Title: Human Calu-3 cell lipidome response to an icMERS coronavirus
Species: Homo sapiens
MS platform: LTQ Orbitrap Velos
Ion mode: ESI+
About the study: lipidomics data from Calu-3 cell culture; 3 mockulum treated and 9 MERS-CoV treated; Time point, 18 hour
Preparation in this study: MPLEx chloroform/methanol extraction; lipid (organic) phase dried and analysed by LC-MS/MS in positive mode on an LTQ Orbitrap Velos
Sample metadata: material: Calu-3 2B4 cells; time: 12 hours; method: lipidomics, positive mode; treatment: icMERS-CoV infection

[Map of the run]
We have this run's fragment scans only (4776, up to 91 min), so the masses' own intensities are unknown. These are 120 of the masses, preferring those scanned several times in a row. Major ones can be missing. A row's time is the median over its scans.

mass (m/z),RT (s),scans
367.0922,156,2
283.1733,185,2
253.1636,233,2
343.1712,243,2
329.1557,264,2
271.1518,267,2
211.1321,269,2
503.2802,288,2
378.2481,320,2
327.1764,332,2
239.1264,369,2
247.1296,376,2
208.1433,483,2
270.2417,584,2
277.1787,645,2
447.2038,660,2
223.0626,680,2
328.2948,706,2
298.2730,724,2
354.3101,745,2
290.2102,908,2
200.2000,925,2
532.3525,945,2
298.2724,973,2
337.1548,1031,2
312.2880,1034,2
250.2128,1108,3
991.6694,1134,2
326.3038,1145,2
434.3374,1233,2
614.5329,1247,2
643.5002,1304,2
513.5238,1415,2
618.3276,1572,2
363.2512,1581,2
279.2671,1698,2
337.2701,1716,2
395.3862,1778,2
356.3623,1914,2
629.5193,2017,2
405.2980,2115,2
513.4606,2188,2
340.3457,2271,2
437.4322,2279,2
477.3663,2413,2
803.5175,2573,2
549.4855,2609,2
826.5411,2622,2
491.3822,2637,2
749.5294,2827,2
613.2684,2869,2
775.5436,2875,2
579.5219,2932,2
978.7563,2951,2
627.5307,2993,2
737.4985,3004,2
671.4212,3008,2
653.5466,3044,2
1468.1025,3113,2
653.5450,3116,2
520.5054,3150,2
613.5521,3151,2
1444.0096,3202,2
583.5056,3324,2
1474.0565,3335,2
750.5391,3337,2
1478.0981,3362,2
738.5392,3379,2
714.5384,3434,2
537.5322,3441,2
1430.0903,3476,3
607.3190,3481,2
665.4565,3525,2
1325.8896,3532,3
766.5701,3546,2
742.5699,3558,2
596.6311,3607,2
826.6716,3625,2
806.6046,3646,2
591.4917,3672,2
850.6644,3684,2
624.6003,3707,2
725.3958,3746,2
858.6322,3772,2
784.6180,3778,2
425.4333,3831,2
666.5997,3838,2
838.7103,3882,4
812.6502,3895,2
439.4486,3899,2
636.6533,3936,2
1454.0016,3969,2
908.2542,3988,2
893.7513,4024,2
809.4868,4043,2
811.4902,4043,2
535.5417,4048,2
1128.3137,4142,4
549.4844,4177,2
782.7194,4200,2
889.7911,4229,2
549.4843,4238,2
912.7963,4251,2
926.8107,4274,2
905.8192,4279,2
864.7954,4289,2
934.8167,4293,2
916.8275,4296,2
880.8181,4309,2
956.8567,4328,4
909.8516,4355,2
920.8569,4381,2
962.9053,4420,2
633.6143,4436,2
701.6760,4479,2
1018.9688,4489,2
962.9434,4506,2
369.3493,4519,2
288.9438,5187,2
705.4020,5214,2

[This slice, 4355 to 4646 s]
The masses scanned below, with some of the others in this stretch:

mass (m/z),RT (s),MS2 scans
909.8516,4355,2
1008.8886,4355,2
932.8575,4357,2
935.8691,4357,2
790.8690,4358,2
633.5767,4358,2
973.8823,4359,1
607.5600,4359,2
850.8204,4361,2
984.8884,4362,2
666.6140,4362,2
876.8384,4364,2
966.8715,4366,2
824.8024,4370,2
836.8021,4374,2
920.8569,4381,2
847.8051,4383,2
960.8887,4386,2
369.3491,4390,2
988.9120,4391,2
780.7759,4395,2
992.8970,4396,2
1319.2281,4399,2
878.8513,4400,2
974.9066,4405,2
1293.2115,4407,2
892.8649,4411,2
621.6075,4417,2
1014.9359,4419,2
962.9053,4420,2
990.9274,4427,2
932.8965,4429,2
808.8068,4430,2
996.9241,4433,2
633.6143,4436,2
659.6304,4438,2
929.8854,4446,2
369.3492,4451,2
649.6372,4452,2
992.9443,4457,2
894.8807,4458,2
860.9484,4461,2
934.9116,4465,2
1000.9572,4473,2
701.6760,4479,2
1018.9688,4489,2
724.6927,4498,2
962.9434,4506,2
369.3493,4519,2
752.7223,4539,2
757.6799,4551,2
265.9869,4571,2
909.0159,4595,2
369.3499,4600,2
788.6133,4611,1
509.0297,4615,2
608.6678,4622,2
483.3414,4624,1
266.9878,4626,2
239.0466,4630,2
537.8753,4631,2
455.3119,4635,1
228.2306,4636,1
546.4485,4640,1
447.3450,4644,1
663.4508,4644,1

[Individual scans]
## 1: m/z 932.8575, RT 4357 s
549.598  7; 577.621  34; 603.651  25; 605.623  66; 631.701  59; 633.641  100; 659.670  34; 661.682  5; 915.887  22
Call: Peaks explained: 661.682 C45H89O2+, 659.670 C45H87O2+, 605.623 C41H81O2+, 549.598 C38H77O+. Tentative composition C59H114NO6+.

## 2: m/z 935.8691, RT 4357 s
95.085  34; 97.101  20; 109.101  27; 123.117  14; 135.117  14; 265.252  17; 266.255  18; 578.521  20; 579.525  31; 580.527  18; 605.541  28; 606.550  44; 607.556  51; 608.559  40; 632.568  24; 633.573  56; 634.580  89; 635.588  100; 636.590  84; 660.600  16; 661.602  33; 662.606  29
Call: By mass alone: 135.117 C10H15+, 123.117 C9H15+, 109.101 C8H13+, 97.101 C7H13+, 95.085 C7H11+.

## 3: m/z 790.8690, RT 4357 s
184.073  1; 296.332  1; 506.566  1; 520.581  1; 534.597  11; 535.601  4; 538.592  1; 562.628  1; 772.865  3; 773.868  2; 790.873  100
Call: Assigned ions: 772.865 C54H110N+, 562.628 C39H80N+, 538.592 C36H76NO+, 534.597 C37H76N+, 520.581 C36H74N+, 296.332 C20H42N+. [M+H]+ of C54H111NO; a weak lead is N,N-dioctadecyloctadecan-1-amine oxide, CCCCCCCCCCCCCCCCCC[N+]([O-])(CCCCCCCCCCCCCCCCCC)CCCCCCCCCCCCCCCCCC or something close to it.

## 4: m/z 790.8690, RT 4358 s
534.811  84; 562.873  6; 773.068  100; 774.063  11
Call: Tentative composition C54H112NO+. A better scan would help confirm this.

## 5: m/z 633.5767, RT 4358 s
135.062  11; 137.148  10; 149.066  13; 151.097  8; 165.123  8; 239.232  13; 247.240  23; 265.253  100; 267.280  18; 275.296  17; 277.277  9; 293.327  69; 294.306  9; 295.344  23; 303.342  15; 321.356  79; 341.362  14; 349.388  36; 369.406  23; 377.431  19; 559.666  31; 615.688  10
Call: Tentative composition C41H77O4+. A better scan would help confirm this.

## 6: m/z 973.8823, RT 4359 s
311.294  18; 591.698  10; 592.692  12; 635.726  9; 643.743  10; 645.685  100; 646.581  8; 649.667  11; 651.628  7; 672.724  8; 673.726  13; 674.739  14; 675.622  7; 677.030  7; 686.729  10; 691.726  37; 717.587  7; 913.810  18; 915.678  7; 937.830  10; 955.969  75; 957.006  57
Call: Tentative composition C61H117N2O6+. Another ion of the same compound would help confirm this.

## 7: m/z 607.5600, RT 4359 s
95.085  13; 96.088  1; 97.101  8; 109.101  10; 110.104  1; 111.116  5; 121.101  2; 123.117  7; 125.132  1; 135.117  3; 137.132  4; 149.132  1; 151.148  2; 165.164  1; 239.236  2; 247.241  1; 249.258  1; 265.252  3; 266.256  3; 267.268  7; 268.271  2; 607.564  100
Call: Tentative composition C39H75O4+. A better scan would help confirm this.

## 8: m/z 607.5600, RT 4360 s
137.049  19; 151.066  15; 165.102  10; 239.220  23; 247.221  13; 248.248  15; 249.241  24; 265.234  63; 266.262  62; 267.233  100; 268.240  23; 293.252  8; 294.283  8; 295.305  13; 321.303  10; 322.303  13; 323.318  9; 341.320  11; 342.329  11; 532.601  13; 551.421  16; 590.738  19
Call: Tentative composition C39H75O4+. A better scan would help confirm this.

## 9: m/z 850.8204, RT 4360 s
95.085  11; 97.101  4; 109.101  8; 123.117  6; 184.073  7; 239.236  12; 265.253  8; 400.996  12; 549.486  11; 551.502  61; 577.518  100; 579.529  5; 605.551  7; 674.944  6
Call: Tentative composition C54H108NO5+. A better scan would help confirm this. Much of the strong signal is not assigned to this ion.

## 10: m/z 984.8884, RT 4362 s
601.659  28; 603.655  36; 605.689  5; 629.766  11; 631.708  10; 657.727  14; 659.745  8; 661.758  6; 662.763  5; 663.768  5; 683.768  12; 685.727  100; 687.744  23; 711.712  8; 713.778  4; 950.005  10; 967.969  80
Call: Peaks explained: 659.745 C47H95+, 657.727 C47H93+, 631.708 C45H91+. Tentative composition C63H118NO6+.

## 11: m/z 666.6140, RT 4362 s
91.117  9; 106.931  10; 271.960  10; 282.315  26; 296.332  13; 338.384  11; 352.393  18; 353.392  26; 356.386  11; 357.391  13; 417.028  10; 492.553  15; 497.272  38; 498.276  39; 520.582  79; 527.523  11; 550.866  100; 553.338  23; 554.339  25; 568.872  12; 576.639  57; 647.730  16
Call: Ion formula C45H80NO2+; adduct and structure open. A better scan would help confirm this.

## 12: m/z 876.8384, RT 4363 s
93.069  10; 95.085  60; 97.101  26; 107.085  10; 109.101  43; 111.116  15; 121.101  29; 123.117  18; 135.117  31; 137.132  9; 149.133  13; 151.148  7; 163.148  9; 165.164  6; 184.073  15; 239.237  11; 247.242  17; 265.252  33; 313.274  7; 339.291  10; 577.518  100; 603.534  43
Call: By mass alone: 135.117 C10H15+, 121.101 C9H13+, 109.101 C8H13+, 97.101 C7H13+, 95.085 C7H11+.

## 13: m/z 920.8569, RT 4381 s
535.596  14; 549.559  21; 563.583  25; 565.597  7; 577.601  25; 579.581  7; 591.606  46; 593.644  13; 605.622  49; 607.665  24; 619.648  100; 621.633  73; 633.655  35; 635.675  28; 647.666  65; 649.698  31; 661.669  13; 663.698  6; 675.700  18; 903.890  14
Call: Peaks explained: 605.622 C41H81O2+, 591.606 C40H79O2+. Tentative composition C58H114NO6+.

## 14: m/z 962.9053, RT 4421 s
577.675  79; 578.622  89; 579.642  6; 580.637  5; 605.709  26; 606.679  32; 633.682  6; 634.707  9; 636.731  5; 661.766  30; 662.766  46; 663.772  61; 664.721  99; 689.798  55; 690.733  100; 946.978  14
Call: Fragments: 580.637 C39H82NO+, 579.642 C40H83O+, 578.622 C39H80NO+. Tentative composition C61H120NO6+.

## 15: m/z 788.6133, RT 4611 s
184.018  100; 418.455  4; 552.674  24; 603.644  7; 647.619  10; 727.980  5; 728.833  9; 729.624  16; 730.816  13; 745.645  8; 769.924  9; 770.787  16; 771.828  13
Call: Tentative composition C44H87NO8P+. Much of the strong signal is not assigned to this ion.

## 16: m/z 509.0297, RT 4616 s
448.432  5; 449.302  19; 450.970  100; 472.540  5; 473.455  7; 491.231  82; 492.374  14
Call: Likely inorganic or metal-containing ion. A better scan would help confirm this.

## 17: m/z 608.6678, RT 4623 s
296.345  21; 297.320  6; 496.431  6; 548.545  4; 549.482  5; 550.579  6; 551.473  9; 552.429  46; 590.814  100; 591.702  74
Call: Likely inorganic or metal-containing ion.

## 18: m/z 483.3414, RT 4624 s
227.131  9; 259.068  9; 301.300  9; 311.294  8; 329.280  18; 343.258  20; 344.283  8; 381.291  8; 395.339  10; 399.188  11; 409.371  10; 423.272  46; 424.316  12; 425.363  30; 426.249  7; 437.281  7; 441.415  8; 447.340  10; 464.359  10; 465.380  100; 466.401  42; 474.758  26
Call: Tentative composition C29H48NaO4+. Another ion of the same compound would help confirm this.

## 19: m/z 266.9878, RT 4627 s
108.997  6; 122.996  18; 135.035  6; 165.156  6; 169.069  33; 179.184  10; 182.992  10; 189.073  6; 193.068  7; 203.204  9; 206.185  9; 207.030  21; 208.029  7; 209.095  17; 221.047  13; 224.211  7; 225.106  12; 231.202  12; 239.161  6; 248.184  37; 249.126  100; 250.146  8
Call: Likely inorganic or metal-containing ion. A better scan would help confirm this.

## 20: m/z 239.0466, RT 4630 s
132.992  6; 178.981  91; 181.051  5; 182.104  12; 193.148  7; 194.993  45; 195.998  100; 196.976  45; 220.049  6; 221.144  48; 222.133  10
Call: Likely inorganic or metal-containing ion. A better scan would help confirm this.

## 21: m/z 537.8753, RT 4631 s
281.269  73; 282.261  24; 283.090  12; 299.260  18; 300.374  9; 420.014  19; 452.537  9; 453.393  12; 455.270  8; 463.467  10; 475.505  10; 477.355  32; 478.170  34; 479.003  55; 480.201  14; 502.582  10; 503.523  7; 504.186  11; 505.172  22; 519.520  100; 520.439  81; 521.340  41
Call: Likely inorganic or metal-containing ion. A better scan would help confirm this.

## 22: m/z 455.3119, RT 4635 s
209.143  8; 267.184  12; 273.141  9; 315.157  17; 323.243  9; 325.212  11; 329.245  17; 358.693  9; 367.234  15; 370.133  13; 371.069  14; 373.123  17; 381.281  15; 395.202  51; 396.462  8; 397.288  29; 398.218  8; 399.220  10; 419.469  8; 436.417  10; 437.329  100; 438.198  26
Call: Tentative composition C27H44NaO4+. Another ion of the same compound would help confirm this.

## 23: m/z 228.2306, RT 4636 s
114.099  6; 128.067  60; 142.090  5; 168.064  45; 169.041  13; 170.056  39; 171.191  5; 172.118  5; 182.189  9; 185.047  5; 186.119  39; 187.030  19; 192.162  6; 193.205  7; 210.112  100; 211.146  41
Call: Tentative composition C14H30NO+. A better scan would help confirm this. Much of the strong signal is not assigned to this ion.

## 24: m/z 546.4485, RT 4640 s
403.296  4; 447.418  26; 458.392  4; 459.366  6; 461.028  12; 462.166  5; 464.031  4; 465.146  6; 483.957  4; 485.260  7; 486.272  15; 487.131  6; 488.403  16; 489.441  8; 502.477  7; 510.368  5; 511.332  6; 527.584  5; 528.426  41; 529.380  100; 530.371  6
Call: Tentative composition C34H60NO4+. A better scan would help confirm this. Much of the strong signal is not assigned to this ion.

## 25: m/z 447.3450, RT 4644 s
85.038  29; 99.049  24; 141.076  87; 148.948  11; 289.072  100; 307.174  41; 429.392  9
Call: Tentative composition C28H47O4+. A better scan would help confirm this. Much of the strong signal is not assigned to this ion.

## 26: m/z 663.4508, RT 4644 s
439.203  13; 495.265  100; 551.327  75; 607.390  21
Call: Mass differences fit C4H8 to 607.390. Tentatively Tris(2,4-di-tert-butylphenyl)phosphate, CC(C)(C)c1ccc(OP(=O)(Oc2ccc(C(C)(C)C)cc2C(C)(C)C)Oc2ccc(C(C)(C)C)cc2C(C)(C)C)c(C(C)(C)C)c1 (C42H63O4P, [M+H]+). Likely class: Organic phosphoric acids and derivatives.
Chance of each structure for C42H63O4P [M+H]+:
- Tris(2,4-di-tert-butylphenyl)phosphate, CC(C)(C)c1ccc(OP(=O)(Oc2ccc(C(C)(C)C)cc2C(C)(C)C)Oc2ccc(C(C)(C)C)cc2C(C)(C)C)c(C(C)(C)C)c1: 0.54
- tris(3,5-ditert-butylphenyl) phosphate, CC(C)(C)c1cc(OP(=O)(Oc2cc(C(C)(C)C)cc(C(C)(C)C)c2)Oc2cc(C(C)(C)C)cc(C(C)(C)C)c2)cc(C(C)(C)C)c1: 0.04
- other: 0.42

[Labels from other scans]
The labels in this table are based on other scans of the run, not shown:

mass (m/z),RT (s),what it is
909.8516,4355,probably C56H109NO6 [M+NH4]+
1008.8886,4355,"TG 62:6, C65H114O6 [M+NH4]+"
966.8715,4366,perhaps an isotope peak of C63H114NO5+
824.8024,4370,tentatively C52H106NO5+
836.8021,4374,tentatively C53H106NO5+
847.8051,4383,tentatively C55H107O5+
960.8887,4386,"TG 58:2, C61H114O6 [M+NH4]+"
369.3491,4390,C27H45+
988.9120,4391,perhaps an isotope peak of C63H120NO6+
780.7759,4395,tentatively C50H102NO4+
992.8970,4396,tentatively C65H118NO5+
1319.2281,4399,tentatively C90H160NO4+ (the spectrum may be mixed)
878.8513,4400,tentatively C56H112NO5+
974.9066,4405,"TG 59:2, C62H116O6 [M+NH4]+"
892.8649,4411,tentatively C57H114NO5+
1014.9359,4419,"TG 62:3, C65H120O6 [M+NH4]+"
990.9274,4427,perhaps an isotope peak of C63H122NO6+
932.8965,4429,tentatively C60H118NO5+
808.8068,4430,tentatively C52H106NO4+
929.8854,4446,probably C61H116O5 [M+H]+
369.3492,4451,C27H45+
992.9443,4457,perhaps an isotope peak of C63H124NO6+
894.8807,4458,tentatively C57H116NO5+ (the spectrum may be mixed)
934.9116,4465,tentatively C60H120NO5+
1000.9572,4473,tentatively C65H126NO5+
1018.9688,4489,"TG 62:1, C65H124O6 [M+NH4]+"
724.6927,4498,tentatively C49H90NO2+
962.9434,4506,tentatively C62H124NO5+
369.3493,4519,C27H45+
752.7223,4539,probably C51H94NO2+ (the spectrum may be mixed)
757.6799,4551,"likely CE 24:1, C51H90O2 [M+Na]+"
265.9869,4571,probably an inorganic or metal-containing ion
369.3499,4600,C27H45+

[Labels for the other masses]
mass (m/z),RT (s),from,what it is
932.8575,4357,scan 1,tentatively C59H114NO6+
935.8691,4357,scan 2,not assigned
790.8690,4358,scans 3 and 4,"tentatively N,N-dioctadecyloctadecan-1-amine oxide or an isomer, C54H111NO [M+H]+, usually a lab contaminant"
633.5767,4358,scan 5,tentatively C41H77O4+
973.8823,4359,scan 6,tentatively C61H117N2O6+
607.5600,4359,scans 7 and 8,tentatively C39H75O4+
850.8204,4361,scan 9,tentatively C54H108NO5+ (the spectrum may be mixed)
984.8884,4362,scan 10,tentatively C63H118NO6+
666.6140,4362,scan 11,probably C45H80NO2+
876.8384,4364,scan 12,not assigned
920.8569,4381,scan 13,tentatively C58H114NO6+
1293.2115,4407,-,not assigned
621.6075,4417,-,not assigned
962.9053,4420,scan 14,tentatively C61H120NO6+
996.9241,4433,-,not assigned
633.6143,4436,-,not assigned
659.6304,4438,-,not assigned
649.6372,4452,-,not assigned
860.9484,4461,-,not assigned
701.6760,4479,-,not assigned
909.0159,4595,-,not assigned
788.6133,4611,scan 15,tentatively C44H87NO8P+ (the spectrum may be mixed)
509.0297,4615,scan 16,probably an inorganic or metal-containing ion
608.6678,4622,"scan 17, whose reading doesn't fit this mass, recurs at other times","not assigned (perhaps background, or a peak's tail)"
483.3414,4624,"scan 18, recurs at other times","tentatively C29H48NaO4+ (perhaps background, or a peak's tail)"
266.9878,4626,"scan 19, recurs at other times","probably an inorganic or metal-containing ion (perhaps background, or a peak's tail)"
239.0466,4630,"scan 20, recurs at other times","probably an inorganic or metal-containing ion (perhaps background, or a peak's tail)"
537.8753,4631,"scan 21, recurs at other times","probably an inorganic or metal-containing ion (perhaps background, or a peak's tail)"
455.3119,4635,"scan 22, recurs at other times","tentatively C27H44NaO4+ (perhaps background, or a peak's tail)"
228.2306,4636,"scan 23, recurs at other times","tentatively C14H30NO+ (the spectrum may be mixed) (perhaps background, or a peak's tail)"
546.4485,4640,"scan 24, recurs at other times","tentatively C34H60NO4+ (the spectrum may be mixed) (perhaps background, or a peak's tail)"
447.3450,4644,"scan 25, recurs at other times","tentatively C28H47O4+ (the spectrum may be mixed) (perhaps background, or a peak's tail)"
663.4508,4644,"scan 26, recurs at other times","tentatively Tris(2,4-di-tert-butylphenyl)phosphate, C42H63O4P [M+H]+, usually a lab contaminant (perhaps background, or a peak's tail)"